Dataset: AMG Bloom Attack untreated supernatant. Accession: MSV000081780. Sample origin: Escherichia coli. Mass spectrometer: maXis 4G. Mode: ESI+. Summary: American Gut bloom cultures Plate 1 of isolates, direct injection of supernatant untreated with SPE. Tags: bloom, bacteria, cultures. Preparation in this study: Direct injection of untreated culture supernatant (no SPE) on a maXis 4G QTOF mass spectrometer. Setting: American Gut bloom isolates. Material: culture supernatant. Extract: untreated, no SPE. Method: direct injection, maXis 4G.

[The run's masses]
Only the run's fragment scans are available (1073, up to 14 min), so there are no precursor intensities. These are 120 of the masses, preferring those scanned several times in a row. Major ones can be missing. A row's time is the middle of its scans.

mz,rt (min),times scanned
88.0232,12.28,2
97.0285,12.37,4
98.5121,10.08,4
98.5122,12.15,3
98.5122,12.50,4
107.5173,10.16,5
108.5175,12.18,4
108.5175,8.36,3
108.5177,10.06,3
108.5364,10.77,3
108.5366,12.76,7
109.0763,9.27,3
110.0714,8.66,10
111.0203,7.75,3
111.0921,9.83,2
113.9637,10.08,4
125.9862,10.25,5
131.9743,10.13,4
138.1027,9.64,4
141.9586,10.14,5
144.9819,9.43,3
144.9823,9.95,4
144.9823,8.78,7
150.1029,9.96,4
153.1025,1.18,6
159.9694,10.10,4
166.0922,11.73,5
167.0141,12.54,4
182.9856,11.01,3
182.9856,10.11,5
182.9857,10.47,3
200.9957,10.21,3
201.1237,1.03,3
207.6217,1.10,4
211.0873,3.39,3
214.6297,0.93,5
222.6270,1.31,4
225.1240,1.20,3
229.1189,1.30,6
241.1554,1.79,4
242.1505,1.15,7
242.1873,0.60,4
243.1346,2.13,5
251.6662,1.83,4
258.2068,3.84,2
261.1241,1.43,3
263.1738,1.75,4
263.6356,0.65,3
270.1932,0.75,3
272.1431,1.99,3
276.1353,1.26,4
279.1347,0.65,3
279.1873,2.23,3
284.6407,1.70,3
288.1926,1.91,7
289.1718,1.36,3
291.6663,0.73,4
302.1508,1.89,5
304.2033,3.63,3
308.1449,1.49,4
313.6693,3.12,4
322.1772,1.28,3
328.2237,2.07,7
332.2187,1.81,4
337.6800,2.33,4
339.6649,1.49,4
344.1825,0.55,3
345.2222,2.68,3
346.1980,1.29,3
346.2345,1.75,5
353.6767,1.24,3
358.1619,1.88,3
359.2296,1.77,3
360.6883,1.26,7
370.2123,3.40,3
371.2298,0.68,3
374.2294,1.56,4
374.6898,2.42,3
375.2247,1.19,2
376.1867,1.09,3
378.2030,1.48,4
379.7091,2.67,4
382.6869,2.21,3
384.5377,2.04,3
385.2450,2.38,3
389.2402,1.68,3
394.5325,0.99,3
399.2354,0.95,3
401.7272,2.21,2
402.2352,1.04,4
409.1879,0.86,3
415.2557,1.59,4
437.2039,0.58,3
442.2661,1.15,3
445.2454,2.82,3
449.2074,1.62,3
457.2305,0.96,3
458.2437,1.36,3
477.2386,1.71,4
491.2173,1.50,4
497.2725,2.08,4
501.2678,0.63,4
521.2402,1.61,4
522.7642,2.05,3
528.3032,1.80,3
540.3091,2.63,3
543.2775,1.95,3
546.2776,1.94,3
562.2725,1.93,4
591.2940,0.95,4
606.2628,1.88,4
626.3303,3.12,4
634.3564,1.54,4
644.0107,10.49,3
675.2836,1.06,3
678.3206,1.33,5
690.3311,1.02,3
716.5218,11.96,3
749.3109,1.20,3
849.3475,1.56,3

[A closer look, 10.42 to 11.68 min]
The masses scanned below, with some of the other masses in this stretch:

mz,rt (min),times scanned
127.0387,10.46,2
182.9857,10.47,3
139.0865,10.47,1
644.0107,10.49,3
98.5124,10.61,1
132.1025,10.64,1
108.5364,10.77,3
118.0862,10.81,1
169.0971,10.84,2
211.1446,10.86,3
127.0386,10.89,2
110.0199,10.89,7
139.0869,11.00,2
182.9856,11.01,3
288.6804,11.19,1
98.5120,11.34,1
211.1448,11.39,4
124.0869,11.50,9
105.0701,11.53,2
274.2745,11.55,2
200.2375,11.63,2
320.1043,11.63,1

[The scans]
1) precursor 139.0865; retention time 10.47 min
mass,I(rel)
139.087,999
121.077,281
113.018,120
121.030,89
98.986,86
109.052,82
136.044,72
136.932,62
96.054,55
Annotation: Losses from the precursor: H2O to 121.077. Ion C7H11N2O+, likely [M+H]+ of C7H10N2O; structure open.

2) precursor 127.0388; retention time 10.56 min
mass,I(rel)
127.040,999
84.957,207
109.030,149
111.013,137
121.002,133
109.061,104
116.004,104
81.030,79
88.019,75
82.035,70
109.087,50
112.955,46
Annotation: Best ion formula, uncertain: C6H7O3+.

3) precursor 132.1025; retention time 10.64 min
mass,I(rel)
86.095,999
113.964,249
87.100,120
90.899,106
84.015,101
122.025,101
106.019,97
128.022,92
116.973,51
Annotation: The ion is C6H14NO2+. A better scan would help confirm this.

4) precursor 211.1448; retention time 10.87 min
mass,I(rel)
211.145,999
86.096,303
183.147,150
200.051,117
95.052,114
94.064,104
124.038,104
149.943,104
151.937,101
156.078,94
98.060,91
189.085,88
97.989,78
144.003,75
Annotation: Ion C11H19N2O2+, likely [M+H]+ of C11H18N2O2; structure open.

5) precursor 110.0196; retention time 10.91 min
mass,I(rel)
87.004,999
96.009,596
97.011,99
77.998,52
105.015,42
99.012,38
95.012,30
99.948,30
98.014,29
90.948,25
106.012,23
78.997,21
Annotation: Likely inorganic or metal-containing ion. Estimated probability 0.81.

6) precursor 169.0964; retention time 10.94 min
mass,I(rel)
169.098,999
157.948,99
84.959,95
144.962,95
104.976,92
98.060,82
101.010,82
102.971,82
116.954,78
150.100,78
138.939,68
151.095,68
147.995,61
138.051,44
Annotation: Best ion formula, uncertain: C8H13N2O2+. A better scan would help confirm this.

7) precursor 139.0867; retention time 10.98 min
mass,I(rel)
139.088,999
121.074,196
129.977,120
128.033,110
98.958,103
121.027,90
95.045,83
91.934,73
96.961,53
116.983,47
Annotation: Ion C7H11N2O+, likely [M+H]+ of C7H10N2O; structure open.

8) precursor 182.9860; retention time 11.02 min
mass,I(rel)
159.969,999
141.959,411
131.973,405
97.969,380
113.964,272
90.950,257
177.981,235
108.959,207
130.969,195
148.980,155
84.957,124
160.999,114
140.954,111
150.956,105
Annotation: Likely inorganic or metal-containing ion. A better scan would help confirm this. Estimated probability 0.78.

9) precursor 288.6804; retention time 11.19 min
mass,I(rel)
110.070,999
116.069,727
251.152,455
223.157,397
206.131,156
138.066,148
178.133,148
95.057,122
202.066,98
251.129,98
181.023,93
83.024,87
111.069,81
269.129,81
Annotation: By mass alone: 83.024 C3H3N2O+.

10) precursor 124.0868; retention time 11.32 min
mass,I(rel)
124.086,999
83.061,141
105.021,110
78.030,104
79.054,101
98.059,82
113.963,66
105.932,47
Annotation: Best ion formula, uncertain: C6H10N3+.

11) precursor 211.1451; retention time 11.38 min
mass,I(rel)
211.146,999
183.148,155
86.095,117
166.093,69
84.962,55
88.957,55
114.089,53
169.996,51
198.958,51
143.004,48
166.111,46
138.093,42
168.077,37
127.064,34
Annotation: Ion C11H19N2O2+, likely [M+H]+ of C11H18N2O2; structure open.

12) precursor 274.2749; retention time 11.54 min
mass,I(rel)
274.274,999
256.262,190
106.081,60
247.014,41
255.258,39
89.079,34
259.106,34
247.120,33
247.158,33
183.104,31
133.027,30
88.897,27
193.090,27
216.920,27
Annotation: Ion C16H36NO2+, likely [M+H]+ of C16H35NO2; structure open.

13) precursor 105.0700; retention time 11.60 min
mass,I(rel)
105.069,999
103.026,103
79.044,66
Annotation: The ion is C8H9+. A better scan would help confirm this.

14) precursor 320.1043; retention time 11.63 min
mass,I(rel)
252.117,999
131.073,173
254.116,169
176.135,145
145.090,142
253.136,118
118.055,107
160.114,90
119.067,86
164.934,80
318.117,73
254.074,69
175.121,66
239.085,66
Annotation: The ion is C15H20ClNNaO3+. A better scan would help confirm this.

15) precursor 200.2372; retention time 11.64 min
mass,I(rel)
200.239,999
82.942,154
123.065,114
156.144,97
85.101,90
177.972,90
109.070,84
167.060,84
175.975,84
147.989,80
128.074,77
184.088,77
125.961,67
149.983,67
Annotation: Best ion formula, uncertain: C13H30N+. A better scan would help confirm this.

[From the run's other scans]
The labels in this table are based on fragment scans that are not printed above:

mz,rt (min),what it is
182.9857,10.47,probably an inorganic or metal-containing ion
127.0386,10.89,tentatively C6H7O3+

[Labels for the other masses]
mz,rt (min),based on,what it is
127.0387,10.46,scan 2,tentatively C6H7O3+
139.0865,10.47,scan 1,probably C7H10N2O [M+H]+
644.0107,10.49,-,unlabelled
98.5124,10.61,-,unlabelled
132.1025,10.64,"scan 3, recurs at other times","probably C6H14NO2+ (perhaps background, or a peak's tail)"
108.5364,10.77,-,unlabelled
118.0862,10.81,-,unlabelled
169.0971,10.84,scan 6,tentatively C8H13N2O2+
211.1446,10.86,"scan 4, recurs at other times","probably C11H18N2O2 [M+H]+ (perhaps background, or a peak's tail)"
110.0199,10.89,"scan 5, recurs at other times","probably an inorganic or metal-containing ion (perhaps background, or a peak's tail)"
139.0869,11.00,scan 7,probably C7H10N2O [M+H]+
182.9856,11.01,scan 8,probably an inorganic or metal-containing ion
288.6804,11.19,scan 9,unlabelled
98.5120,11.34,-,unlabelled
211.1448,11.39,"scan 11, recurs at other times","probably C11H18N2O2 [M+H]+ (perhaps background, or a peak's tail)"
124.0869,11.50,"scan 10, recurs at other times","tentatively C6H10N3+ (perhaps background, or a peak's tail)"
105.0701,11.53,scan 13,probably C8H9+
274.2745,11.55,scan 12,probably C16H35NO2 [M+H]+
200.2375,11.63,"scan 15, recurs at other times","tentatively C13H30N+ (perhaps background, or a peak's tail)"
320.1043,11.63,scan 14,probably C15H20ClNNaO3+